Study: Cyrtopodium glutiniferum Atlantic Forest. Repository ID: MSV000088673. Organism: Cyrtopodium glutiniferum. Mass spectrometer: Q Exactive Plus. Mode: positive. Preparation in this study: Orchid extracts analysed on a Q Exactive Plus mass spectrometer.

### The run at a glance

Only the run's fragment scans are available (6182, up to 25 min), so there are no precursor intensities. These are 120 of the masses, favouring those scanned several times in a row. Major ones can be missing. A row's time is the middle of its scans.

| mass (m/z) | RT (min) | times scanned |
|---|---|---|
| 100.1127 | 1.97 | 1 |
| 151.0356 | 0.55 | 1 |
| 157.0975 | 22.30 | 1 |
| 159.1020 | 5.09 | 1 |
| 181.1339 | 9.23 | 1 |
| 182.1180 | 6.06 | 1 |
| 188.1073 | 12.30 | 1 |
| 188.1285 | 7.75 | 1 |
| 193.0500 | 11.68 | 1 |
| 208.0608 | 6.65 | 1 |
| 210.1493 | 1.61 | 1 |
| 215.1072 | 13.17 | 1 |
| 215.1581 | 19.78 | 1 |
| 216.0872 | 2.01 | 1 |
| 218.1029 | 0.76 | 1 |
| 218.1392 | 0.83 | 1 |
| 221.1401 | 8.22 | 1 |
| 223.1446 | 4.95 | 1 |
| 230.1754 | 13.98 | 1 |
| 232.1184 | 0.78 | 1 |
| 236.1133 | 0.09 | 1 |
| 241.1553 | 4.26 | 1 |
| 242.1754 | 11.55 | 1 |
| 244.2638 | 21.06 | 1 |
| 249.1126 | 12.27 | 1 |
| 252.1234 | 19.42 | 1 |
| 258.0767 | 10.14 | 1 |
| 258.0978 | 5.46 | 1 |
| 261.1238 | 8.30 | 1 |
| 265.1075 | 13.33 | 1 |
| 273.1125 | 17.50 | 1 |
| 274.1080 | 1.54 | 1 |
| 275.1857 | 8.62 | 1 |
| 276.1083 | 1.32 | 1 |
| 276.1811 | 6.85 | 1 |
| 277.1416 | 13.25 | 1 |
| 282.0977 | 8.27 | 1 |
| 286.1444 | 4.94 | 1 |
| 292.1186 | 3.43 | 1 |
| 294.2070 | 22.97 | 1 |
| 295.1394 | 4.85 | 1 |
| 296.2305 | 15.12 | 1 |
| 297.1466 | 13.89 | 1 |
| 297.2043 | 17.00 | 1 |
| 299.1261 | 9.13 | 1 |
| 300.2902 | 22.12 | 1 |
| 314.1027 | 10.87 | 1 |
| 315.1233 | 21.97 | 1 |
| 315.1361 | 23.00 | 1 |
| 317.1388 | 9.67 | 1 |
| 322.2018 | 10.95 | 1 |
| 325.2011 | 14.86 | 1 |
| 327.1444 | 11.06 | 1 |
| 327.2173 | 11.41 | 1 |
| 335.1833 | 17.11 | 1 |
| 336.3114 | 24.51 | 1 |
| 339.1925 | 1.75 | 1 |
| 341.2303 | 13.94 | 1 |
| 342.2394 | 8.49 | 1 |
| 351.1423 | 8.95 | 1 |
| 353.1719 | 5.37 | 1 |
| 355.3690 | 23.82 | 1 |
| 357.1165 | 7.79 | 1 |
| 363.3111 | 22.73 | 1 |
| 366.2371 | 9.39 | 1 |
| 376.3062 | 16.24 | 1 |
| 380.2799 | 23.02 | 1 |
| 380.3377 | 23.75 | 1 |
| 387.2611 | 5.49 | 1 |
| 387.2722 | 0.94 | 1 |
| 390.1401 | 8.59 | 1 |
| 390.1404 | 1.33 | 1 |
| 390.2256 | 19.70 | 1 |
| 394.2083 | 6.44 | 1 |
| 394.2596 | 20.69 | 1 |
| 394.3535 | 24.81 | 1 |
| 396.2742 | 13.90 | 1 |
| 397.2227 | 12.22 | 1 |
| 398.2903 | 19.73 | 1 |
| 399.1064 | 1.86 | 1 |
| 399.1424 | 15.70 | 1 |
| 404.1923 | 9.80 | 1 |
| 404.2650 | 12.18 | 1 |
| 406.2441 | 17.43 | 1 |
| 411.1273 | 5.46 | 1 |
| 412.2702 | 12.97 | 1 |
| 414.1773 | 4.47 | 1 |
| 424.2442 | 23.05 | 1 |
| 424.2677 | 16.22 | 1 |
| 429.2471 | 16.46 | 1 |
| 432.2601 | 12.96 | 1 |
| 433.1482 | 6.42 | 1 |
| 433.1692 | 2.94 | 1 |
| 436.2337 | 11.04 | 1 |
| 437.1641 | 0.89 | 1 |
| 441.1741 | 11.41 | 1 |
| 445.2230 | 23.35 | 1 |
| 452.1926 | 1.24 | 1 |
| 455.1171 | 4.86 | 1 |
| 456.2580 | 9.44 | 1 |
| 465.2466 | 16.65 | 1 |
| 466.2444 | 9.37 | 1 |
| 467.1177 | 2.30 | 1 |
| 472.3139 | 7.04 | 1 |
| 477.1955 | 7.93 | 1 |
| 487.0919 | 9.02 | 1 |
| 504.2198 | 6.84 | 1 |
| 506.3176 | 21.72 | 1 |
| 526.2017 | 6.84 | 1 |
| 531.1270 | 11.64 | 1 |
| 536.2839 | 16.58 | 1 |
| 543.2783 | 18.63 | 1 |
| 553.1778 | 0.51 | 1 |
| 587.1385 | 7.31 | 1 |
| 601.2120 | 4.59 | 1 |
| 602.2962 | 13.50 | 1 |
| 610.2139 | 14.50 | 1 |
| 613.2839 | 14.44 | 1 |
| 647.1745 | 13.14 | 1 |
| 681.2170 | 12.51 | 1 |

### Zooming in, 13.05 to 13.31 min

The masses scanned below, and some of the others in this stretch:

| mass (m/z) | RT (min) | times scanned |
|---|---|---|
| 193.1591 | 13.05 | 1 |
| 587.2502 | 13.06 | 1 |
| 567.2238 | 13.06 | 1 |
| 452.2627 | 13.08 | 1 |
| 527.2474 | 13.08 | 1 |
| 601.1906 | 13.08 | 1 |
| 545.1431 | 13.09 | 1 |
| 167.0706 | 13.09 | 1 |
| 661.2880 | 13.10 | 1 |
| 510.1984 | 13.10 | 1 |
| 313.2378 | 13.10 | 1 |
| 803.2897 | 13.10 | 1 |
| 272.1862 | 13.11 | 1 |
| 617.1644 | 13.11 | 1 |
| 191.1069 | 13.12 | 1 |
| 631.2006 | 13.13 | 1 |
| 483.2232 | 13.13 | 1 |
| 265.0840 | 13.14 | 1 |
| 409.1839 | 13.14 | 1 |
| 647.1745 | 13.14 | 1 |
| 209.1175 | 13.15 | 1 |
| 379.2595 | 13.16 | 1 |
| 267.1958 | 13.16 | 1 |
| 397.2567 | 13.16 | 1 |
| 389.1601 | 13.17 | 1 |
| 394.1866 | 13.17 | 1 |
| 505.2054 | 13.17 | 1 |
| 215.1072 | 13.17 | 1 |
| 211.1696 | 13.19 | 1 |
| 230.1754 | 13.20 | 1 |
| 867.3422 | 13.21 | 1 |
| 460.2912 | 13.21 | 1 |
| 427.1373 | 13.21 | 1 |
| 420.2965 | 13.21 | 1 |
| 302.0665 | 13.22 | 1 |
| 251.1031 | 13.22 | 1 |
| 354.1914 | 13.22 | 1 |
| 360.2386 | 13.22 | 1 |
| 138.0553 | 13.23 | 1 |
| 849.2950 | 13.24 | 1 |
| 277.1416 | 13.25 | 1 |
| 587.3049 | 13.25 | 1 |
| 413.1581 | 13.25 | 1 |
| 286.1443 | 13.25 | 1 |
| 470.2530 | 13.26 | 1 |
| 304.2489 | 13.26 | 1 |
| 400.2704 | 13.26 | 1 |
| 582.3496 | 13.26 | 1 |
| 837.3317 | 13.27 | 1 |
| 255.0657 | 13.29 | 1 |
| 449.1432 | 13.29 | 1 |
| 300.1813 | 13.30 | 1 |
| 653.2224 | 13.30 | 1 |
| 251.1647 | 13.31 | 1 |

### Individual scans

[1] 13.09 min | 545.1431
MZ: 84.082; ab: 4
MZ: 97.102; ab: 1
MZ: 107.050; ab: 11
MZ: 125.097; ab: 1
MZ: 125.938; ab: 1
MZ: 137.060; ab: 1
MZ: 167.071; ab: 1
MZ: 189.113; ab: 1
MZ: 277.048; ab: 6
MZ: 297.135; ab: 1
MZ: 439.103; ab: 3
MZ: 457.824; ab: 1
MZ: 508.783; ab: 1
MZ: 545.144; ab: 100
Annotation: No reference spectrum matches. Formula: undetermined. Fragments with one fitting formula: 125.097 C8H13O+, 107.050 C7H7O+, 97.102 C7H13+, 84.082 C5H10N+.

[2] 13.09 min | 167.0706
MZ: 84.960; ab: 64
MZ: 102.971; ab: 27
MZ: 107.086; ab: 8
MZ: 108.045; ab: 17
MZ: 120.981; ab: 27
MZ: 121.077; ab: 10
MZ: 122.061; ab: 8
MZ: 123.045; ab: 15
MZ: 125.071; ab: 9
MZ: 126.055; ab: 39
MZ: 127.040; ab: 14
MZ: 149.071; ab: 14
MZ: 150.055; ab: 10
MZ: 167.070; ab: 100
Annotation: Ion formula probably C9H11O3+. Much of the strong signal is not assigned to this ion.

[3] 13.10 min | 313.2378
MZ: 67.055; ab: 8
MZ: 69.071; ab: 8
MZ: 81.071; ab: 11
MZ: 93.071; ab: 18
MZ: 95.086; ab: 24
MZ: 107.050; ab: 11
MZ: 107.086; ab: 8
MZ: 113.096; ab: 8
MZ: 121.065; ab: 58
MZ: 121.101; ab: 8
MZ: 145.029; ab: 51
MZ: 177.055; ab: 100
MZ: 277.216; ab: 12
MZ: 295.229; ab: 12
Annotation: The ion is C18H33O4+.

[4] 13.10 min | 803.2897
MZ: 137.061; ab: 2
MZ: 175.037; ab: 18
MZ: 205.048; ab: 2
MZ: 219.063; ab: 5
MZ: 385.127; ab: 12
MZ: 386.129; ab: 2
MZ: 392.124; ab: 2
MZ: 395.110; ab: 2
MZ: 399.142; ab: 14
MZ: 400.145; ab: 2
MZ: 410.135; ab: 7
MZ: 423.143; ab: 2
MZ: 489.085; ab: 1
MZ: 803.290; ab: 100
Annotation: Ion C41H48NaO15+, likely [M+Na]+ of C41H48O15; structure open. Estimated probability 0.89.
Assigned peaks:
  137.061 C8H9O2+
  175.037 C8H8NaO3+
  205.048 C9H10NaO4+
  219.063 C10H12NaO4+
  385.127 C19H22NaO7+
  399.142 C20H24NaO7+
  410.135 C21H23NaO7+•
  423.143 C22H24NaO7+
  489.085 C26H17O10+
  803.290 C41H48NaO15+ precursor
Ranked candidates for C41H48O15 [M+Na]+:
  COc1cc(C(O)C(CO)Oc2ccc(C(O)C(CO)Oc3c(OC)cc(C4Oc5c(OC)cc(C=CCO)cc5C4CO)cc3OC)cc2OC)ccc1O (in silico) 21%
  other 79%

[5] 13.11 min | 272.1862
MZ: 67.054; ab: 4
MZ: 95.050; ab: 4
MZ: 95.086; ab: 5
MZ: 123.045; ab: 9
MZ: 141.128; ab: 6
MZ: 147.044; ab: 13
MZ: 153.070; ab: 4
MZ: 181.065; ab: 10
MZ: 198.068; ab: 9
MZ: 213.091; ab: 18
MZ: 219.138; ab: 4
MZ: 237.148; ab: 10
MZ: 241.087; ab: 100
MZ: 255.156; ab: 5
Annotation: The ion is C14H26NO4+. A better scan would help confirm this. Much of the strong signal is not assigned to this ion.

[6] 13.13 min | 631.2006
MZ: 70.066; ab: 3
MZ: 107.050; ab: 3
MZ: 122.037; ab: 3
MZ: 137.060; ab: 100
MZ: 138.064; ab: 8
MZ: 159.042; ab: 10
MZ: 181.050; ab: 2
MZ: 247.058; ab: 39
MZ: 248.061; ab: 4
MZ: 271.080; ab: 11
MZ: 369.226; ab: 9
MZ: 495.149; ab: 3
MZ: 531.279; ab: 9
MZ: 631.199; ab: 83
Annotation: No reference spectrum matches. Tentative formulas, best first: C29H36NaO14+, score 0.80. If right, neutral C29H36O14, [M+Na]+. If C29H36NaO14+: fragment formulas: 271.080 C10H16NaO7+, 247.058 C11H12NaO5+, 159.042 C8H8NaO2+, 137.060 C8H9O2+.

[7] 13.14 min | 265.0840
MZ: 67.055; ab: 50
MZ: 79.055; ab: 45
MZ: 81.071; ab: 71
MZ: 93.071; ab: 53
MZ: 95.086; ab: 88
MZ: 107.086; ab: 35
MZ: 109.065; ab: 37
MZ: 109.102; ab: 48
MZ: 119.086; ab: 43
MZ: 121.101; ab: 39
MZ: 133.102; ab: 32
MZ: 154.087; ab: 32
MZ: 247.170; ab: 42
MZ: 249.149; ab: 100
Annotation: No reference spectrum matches. Formula: undetermined. Fragments with one fitting formula: 154.087 C8H12NO2+, 121.101 C9H13+, 119.086 C9H11+, 109.102 C8H13+, 109.065 C7H9O+, 107.086 C8H11+, 95.086 C7H11+, 93.071 C7H9+, 81.071 C6H9+, 79.055 C6H7+.

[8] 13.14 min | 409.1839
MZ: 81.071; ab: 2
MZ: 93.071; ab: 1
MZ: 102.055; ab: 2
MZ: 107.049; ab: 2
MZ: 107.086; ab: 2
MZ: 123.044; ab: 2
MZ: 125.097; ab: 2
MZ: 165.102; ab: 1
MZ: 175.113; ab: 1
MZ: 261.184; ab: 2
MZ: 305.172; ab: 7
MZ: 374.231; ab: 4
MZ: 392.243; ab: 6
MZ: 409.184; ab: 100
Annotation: Ion formula probably C19H30NaO8+.

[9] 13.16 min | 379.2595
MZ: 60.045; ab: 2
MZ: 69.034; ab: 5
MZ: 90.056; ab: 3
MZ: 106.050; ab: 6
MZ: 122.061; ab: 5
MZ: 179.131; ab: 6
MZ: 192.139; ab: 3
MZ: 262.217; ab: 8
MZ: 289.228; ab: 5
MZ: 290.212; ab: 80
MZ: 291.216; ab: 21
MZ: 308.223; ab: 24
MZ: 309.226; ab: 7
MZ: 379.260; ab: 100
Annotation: Ion C21H35N2O4+, likely [M+H]+ of C21H34N2O4; structure open.

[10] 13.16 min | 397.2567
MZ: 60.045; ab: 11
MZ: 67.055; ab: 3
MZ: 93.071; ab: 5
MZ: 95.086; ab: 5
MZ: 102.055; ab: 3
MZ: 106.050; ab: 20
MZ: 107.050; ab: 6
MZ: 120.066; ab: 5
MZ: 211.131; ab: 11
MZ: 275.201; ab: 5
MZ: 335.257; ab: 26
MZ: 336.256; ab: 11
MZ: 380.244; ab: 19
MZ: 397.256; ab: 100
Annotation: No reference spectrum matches. Formula: undetermined. Fragments with one fitting formula: 120.066 C4H10NO3+, 107.050 C7H7O+, 106.050 C3H8NO3+, 102.055 C4H8NO2+, 95.086 C7H11+, 93.071 C7H9+, 67.055 C5H7+, 60.045 C2H6NO+.

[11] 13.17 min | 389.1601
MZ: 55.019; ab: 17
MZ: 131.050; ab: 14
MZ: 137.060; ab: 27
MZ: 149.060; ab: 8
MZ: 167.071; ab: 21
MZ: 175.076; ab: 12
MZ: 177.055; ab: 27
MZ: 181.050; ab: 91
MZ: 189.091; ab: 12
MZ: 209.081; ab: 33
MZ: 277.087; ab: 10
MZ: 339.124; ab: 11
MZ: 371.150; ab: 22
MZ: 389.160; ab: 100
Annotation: Ion C21H25O7+, likely [M+H]+ of C21H24O7; structure open. Estimated probability 0.74.
Assigned peaks:
  55.019 C3H3O+
  131.050 C9H7O+
  137.060 C8H9O2+
  149.060 C9H9O2+
  167.071 C9H11O3+
  175.076 C11H11O2+
  177.055 C10H9O3+
  181.050 C9H9O4+
  189.091 C12H13O2+
  209.081 C11H13O4+
  277.087 C18H13O3+
  339.124 C20H19O5+
  371.150 C21H23O6+ (loss of H2O)
  389.160 C21H25O7+ precursor
Ranked candidates for C21H24O7 [M+H]+:
  Medioresil, COc1cc(C2OCC3C(c4cc(OC)c(O)c(OC)c4)OCC23)ccc1O 12%
  COc1cc(CC2COCC2C(=O)c2cc(OC)c(O)c(OC)c2)ccc1O (in silico) 11%
  other 77%

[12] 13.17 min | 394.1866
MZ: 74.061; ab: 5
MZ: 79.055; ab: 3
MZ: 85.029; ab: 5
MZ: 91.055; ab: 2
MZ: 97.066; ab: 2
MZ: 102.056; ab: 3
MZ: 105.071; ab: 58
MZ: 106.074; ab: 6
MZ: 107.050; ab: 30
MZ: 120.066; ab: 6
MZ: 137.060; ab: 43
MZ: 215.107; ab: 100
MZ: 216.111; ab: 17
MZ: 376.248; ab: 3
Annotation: Ion C20H28NO7+, likely [M+NH4]+ of C20H24O7; structure open. Estimated probability 0.99.
Assigned peaks:
  85.029 C4H5O2+
  105.071 C8H9+
  107.050 C7H7O+
  137.060 C8H9O2+
  215.107 C14H15O2+
Ranked candidates for C20H24O7 [M+NH4]+:
  OCC1OC(Oc2cc(O)cc(CCc3ccccc3)c2)C(O)C(O)C1O (in silico) 14%
  OCC1OC(Oc2ccc(CCc3ccccc3)c(O)c2)C(O)C(O)C1O 3%
  other 83%

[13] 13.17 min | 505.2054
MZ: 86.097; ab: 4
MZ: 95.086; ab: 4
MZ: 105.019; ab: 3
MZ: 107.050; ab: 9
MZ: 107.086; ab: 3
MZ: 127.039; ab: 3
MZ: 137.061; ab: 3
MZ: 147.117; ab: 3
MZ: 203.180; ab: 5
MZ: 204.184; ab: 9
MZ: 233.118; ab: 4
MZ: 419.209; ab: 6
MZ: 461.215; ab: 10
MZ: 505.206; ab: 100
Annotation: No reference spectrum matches. Formula: undetermined. Fragments with one fitting formula: 147.117 C11H15+, 137.061 C8H9O2+, 127.039 C6H7O3+, 107.086 C8H11+, 107.050 C7H7O+, 105.019 C3H5O4+, 95.086 C7H11+, 86.097 C5H12N+.

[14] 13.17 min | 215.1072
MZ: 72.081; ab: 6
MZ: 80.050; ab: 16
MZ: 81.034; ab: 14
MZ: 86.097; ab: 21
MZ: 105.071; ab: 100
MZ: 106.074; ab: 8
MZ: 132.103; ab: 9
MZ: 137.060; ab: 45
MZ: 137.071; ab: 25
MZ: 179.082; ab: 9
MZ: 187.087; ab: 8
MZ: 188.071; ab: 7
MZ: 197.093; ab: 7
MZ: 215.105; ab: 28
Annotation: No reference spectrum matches. Formula: undetermined. Mass differences fit C6H6 to 137.060. Fragments with one fitting formula: 105.071 C8H9+, 86.097 C5H12N+, 81.034 C5H5O+, 80.050 C5H6N+, 72.081 C4H10N+.

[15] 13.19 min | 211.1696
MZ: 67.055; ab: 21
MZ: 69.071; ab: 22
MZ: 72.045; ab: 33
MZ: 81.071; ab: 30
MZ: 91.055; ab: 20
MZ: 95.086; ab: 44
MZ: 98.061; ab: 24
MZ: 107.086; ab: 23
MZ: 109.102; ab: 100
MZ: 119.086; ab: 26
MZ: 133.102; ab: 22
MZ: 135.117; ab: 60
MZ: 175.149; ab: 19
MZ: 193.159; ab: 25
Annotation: Ion C13H23O2+, likely [M+H]+ of C13H22O2; structure open. Estimated probability 0.81.
Assigned peaks:
  67.055 C5H7+
  69.071 C5H9+
  81.071 C6H9+
  91.055 C7H7+
  95.086 C7H11+
  107.086 C8H11+
  109.102 C8H13+
  133.102 C10H13+
  135.117 C10H15+ (loss of C3H8O2)
  175.149 C13H19+ (loss of 2 H2O)
  193.159 C13H21O+ (loss of H2O)

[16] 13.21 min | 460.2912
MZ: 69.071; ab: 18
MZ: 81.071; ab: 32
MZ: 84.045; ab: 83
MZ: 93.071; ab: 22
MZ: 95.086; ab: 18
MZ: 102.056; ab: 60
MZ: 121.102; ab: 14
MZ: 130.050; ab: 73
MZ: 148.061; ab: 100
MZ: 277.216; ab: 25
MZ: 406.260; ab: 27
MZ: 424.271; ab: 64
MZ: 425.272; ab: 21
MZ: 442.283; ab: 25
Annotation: Ion C23H42NO8+, likely [M+H]+ of C23H41NO8; structure open. Estimated probability 0.90. Class: Carboxylic acids and derivatives.
Assigned peaks:
  69.071 C5H9+
  81.071 C6H9+
  84.045 C4H6NO+
  93.071 C7H9+
  95.086 C7H11+
  102.056 C4H8NO2+
  121.102 C9H13+
  130.050 C5H8NO3+
  148.061 C5H10NO4+
  406.260 C23H36NO5+ (loss of 3 H2O)
  424.271 C23H38NO6+ (loss of 2 H2O)
  442.283 C23H40NO7+ (loss of H2O)

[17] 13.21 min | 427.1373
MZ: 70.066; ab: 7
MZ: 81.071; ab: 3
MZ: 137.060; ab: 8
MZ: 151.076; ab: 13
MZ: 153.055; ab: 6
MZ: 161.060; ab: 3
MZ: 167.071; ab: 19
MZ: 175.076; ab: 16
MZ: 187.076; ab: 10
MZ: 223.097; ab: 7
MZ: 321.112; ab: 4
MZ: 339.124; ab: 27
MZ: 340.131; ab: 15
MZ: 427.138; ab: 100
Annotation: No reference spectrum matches. Formula: undetermined. Fragments with one fitting formula: 137.060 C8H9O2+, 81.071 C6H9+, 70.066 C4H8N+.

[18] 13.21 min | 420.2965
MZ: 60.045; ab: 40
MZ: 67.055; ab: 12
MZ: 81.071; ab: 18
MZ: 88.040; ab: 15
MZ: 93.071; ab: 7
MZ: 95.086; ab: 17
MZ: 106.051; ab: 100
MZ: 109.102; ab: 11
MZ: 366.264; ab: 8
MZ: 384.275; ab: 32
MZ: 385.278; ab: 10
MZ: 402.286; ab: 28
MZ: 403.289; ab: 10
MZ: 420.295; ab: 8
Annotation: Ion C21H42NO7+, likely [M+H]+ of C21H41NO7; structure open. Estimated probability 0.98.
Assigned peaks:
  60.045 C2H6NO+
  67.055 C5H7+
  81.071 C6H9+
  88.040 C3H6NO2+
  93.071 C7H9+
  95.086 C7H11+
  106.051 C3H8NO3+
  109.102 C8H13+
  384.275 C21H38NO5+ (loss of 2 H2O)
  420.295 C21H42NO7+ precursor

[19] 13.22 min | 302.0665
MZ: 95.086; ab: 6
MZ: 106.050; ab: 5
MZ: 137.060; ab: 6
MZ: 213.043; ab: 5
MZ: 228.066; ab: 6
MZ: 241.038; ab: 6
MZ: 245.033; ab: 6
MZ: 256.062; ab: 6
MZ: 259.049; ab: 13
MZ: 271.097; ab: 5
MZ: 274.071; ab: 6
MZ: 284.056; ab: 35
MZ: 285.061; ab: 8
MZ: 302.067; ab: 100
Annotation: Ion C15H12NO6+, likely [M+H]+ of C15H11NO6; structure open. Estimated probability 0.84.
Assigned peaks:
  213.043 C12H7NO3+•
  228.066 C13H10NO3+ (loss of C2H2O3)
  241.038 C13H7NO4+•
  245.033 C12H7NO5+•
  256.062 C14H10NO4+ (loss of CH2O2)
  259.049 C13H9NO5+•
  284.056 C15H10NO5+ (loss of H2O)
  302.067 C15H12NO6+ precursor

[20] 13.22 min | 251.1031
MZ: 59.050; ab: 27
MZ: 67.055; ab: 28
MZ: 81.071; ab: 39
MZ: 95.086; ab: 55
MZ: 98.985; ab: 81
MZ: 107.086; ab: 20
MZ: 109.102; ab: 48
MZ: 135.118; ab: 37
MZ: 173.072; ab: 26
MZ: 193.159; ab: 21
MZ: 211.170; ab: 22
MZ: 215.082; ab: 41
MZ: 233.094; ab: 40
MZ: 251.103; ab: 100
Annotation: Ion formula probably C12H15N2O4+. This ion alone may not settle the call. Estimated probability 0.87.
Assigned peaks:
  59.050 C3H7O+
  67.055 C5H7+
  81.071 C6H9+
  95.086 C7H11+
  107.086 C8H11+
  109.102 C8H13+
  135.118 C10H15+
  173.072 C10H9N2O+ (loss of C2H6O3)
  215.082 C12H11N2O2+ (loss of 2 H2O)
  233.094 C12H13N2O3+ (loss of H2O)
  251.103 C12H15N2O4+ precursor

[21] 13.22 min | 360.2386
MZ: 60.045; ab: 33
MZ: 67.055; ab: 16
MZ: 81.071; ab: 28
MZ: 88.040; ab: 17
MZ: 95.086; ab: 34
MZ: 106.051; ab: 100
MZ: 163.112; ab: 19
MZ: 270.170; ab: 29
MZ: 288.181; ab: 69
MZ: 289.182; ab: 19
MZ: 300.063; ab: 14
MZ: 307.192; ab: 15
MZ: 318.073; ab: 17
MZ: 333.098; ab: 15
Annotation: Ion C18H34NO6+, likely [M+H]+ of C18H33NO6; structure open. Estimated probability 0.98.
Assigned peaks:
  60.045 C2H6NO+
  67.055 C5H7+
  81.071 C6H9+
  88.040 C3H6NO2+
  95.086 C7H11+
  106.051 C3H8NO3+
  163.112 C11H15O+
  288.181 C14H26NO5+ (loss of C4H8O)
  289.182 C18H25O3+
  307.192 C18H27O4+ (loss of 2 H2O + NH3)

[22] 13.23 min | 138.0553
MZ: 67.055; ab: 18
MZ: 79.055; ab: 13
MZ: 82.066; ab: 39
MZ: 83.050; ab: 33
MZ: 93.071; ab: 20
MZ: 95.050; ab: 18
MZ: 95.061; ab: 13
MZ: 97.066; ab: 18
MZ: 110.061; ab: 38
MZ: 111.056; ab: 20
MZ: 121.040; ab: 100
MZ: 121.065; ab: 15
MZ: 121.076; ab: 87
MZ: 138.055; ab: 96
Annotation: Ion formula probably C7H8NO2+.

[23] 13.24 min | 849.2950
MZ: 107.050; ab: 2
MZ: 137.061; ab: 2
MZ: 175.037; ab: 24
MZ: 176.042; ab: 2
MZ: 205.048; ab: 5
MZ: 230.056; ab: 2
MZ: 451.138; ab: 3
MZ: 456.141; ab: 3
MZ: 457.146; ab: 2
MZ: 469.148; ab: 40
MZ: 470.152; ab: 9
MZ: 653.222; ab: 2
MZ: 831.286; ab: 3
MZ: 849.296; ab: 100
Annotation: Ion C42H50NaO17+, likely [M+Na]+ of C42H50O17; structure open. Estimated probability 0.92. Class: Furanoid lignans.
Assigned peaks:
  107.050 C7H7O+
  137.061 C8H9O2+
  175.037 C8H8NaO3+
  205.048 C9H10NaO4+
  451.138 C23H24NaO8+
  457.146 C31H21O4+
  469.148 C23H26NaO9+
  653.222 C32H38NaO13+
  831.286 C42H48NaO16+ (loss of H2O)
  849.296 C42H50NaO17+ precursor

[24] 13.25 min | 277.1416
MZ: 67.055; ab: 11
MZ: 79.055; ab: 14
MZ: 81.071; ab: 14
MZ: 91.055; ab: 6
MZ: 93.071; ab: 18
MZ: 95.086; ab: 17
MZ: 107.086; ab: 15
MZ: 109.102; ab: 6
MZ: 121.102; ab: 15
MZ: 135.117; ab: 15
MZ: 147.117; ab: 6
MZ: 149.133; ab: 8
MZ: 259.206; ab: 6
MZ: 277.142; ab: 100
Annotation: Ion C14H22NaO4+, likely [M+Na]+ of C14H22O4; structure open. Estimated probability 0.89.
Assigned peaks:
  67.055 C5H7+
  79.055 C6H7+
  81.071 C6H9+
  91.055 C7H7+
  93.071 C7H9+
  95.086 C7H11+
  107.086 C8H11+
  109.102 C8H13+
  121.102 C9H13+
  135.117 C10H15+
  147.117 C11H15+
  149.133 C11H17+
  277.142 C14H22NaO4+ precursor

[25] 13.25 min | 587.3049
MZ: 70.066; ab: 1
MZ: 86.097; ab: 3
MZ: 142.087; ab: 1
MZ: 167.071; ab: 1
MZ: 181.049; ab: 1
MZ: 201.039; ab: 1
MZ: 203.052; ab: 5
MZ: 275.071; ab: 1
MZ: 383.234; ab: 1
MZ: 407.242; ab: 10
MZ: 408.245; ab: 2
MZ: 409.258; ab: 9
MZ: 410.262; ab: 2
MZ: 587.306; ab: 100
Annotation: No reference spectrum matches. Formula: undetermined. Mass differences fit C6H12O6 to 407.242. Fragments with one fitting formula: 167.071 C9H11O3+, 142.087 C7H12NO2+, 86.097 C5H12N+.

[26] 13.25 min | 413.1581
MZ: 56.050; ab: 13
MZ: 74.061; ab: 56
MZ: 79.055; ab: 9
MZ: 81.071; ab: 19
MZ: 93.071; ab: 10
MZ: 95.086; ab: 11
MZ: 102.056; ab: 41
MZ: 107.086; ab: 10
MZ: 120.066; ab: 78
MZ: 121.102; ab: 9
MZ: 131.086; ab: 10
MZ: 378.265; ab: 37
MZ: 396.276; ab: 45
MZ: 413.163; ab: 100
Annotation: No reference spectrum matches. Formula: undetermined. Fragments with one fitting formula: 131.086 C10H11+, 121.102 C9H13+, 120.066 C4H10NO3+, 107.086 C8H11+, 102.056 C4H8NO2+, 95.086 C7H11+, 93.071 C7H9+, 81.071 C6H9+, 79.055 C6H7+, 74.061 C3H8NO+.

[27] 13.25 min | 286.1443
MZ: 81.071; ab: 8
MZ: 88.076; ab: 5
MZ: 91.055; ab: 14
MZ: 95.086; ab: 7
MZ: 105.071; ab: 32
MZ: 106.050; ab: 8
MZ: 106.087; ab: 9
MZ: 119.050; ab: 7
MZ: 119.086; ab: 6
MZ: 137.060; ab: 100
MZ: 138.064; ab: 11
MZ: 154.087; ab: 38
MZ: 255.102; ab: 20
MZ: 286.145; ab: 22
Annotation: The ion is C17H20NO3+. Estimated probability 1.00.
Assigned peaks:
  81.071 C6H9+
  88.076 C4H10NO+
  91.055 C7H7+
  95.086 C7H11+
  105.071 C8H9+
  106.050 C3H8NO3+
  106.087 C4H12NO2+
  119.050 C8H7O+
  119.086 C9H11+
  137.060 C8H9O2+
  154.087 C8H12NO2+
  255.102 C16H15O3+ (loss of CH5N)
  286.145 C17H20NO3+ precursor

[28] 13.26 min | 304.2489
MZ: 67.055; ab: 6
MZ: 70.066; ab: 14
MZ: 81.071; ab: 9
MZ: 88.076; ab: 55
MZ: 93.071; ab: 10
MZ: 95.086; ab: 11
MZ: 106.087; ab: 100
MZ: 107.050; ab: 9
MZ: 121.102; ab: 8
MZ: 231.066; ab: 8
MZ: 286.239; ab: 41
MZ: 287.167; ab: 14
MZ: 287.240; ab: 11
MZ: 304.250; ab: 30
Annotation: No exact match. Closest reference: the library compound, O=C(CCCCCCCCCO)N(CCO)CCO ([M+H]+ 276.2169), shifted by +28.0313 (+C2H4). Likely C16H33NO4, observed as [M+H]+. The formula is firmer than the structure.
Assigned peaks:
  67.055 C5H7+
  70.066 C4H8N+
  81.071 C6H9+
  88.076 C4H10NO+
  93.071 C7H9+
  95.086 C7H11+
  106.087 C4H12NO2+
  121.102 C9H13+
  286.239 C16H32NO3+ (loss of H2O)
  304.250 C16H34NO4+ precursor

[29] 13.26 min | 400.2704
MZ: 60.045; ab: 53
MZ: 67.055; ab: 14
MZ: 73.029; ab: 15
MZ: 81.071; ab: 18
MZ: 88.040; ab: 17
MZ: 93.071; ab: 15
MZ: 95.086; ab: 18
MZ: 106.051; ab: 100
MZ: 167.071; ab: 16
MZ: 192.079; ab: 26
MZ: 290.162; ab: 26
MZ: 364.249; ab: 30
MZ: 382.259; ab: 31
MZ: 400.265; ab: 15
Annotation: Ion C21H38NO6+, likely [M+H]+ of C21H37NO6; structure open. Estimated probability 0.82.
Assigned peaks:
  60.045 C2H6NO+
  67.055 C5H7+
  73.029 C3H5O2+
  81.071 C6H9+
  88.040 C3H6NO2+
  93.071 C7H9+
  95.086 C7H11+
  106.051 C3H8NO3+
  167.071 C9H11O3+
  192.079 C11H12O3+•
  290.162 C13H24NO6+

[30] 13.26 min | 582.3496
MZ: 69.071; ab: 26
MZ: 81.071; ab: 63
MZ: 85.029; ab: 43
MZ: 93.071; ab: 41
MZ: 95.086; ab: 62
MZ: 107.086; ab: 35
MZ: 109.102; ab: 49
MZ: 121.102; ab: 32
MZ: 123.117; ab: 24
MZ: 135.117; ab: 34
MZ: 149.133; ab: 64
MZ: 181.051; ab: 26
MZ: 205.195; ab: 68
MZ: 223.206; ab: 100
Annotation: Ion C27H52NO12+, likely [M+NH4]+ of C27H48O12; structure open. Estimated probability 0.99.
Assigned peaks:
  69.071 C5H9+
  81.071 C6H9+
  85.029 C4H5O2+
  93.071 C7H9+
  95.086 C7H11+
  107.086 C8H11+
  109.102 C8H13+
  121.102 C9H13+
  123.117 C9H15+
  135.117 C10H15+
  149.133 C11H17+
  181.051 C9H9O4+
  205.195 C15H25+
  223.206 C15H27O+

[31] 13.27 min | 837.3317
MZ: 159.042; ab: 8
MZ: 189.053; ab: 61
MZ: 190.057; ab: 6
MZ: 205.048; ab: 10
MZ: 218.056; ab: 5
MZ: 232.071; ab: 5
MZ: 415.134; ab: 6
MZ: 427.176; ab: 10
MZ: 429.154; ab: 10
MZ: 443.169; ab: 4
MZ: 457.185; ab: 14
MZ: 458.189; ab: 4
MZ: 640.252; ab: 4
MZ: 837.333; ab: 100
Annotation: Ion C42H54NaO16+, likely [M+Na]+ of C42H54O16; structure open. Estimated probability 0.82.
Assigned peaks:
  159.042 C8H8NaO2+
  189.053 C9H10NaO3+
  205.048 C9H10NaO4+
  415.134 C29H19O3+
  429.154 C21H26NaO8+
  443.169 C22H28NaO8+
  457.185 C23H30NaO8+
  837.333 C42H54NaO16+ precursor

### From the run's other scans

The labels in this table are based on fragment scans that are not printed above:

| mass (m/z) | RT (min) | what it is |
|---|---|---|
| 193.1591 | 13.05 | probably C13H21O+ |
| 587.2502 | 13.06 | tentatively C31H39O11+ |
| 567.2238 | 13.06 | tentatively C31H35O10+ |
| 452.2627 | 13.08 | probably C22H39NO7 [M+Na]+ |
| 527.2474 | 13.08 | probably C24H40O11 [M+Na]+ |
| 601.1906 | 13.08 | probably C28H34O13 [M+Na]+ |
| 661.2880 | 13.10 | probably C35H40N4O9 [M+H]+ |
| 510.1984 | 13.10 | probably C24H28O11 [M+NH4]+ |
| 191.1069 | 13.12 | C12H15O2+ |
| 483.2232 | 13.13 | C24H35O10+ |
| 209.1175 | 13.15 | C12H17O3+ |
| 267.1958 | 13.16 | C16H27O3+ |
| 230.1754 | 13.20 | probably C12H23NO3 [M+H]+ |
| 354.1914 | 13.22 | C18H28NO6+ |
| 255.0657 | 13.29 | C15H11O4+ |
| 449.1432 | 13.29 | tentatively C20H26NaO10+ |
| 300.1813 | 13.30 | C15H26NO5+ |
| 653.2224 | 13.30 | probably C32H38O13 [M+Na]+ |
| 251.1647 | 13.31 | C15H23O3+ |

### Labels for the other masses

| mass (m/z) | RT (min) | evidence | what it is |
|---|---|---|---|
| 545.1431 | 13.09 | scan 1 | no label |
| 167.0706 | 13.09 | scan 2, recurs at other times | tentatively C9H11O3+ (the spectrum may be mixed) (perhaps background, or a peak's tail) |
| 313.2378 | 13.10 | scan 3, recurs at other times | probably C18H33O4+ (perhaps background, or a peak's tail) |
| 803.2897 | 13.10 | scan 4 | probably C41H48O15 [M+Na]+ |
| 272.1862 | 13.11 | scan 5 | probably C14H26NO4+ (the spectrum may be mixed) |
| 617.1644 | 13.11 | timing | probably [M+K]+ of the molecule that gives 601.1906 (C28H34O13) |
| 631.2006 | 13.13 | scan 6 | no label |
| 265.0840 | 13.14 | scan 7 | no label |
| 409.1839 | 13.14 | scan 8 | tentatively C19H30NaO8+ |
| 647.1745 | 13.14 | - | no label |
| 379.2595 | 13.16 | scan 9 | probably C21H34N2O4 [M+H]+ |
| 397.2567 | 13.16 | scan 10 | no label |
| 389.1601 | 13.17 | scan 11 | probably C21H24O7 [M+H]+ |
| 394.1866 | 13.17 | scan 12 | probably C20H24O7 [M+NH4]+ |
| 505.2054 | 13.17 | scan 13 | no label |
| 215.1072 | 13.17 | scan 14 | no label |
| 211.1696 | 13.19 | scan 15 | probably C13H22O2 [M+H]+ |
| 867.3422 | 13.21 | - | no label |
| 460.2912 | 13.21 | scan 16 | probably C23H41NO8 [M+H]+ |
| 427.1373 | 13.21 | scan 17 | no label |
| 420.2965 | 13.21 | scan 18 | probably C21H41NO7 [M+H]+ |
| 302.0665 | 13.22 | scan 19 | probably C15H11NO6 [M+H]+ |
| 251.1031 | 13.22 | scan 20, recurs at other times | tentatively C12H15N2O4+ (perhaps background, or a peak's tail) |
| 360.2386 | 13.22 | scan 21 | probably C18H33NO6 [M+H]+ |
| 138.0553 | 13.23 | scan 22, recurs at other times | tentatively C7H8NO2+ (perhaps background, or a peak's tail) |
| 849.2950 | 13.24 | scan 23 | probably C42H50O17 [M+Na]+ |
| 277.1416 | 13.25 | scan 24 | probably C14H22O4 [M+Na]+ |
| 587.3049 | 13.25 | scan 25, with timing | probably [M+Na]+ of the molecule that gives 582.3496 (C27H48O12) |
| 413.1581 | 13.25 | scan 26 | no label |
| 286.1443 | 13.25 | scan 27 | C17H20NO3+ |
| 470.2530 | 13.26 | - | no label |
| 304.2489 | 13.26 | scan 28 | probably C16H33NO4 [M+H]+ |
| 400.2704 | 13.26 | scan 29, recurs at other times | probably C21H37NO6 [M+H]+ (perhaps background, or a peak's tail) |
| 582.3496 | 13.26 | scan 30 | probably C27H48O12 [M+NH4]+ |
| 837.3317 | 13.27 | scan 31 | probably C42H54O16 [M+Na]+ |

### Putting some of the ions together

- At 13.08 min, 2 masses probably come from one molecule, C28H34O13: 601.1906 [M+Na]+ and 617.1644 [M+K]+.
- At 13.26 min, 2 masses probably come from one molecule, C27H48O12: 582.3496 [M+NH4]+ and 587.3049 [M+Na]+.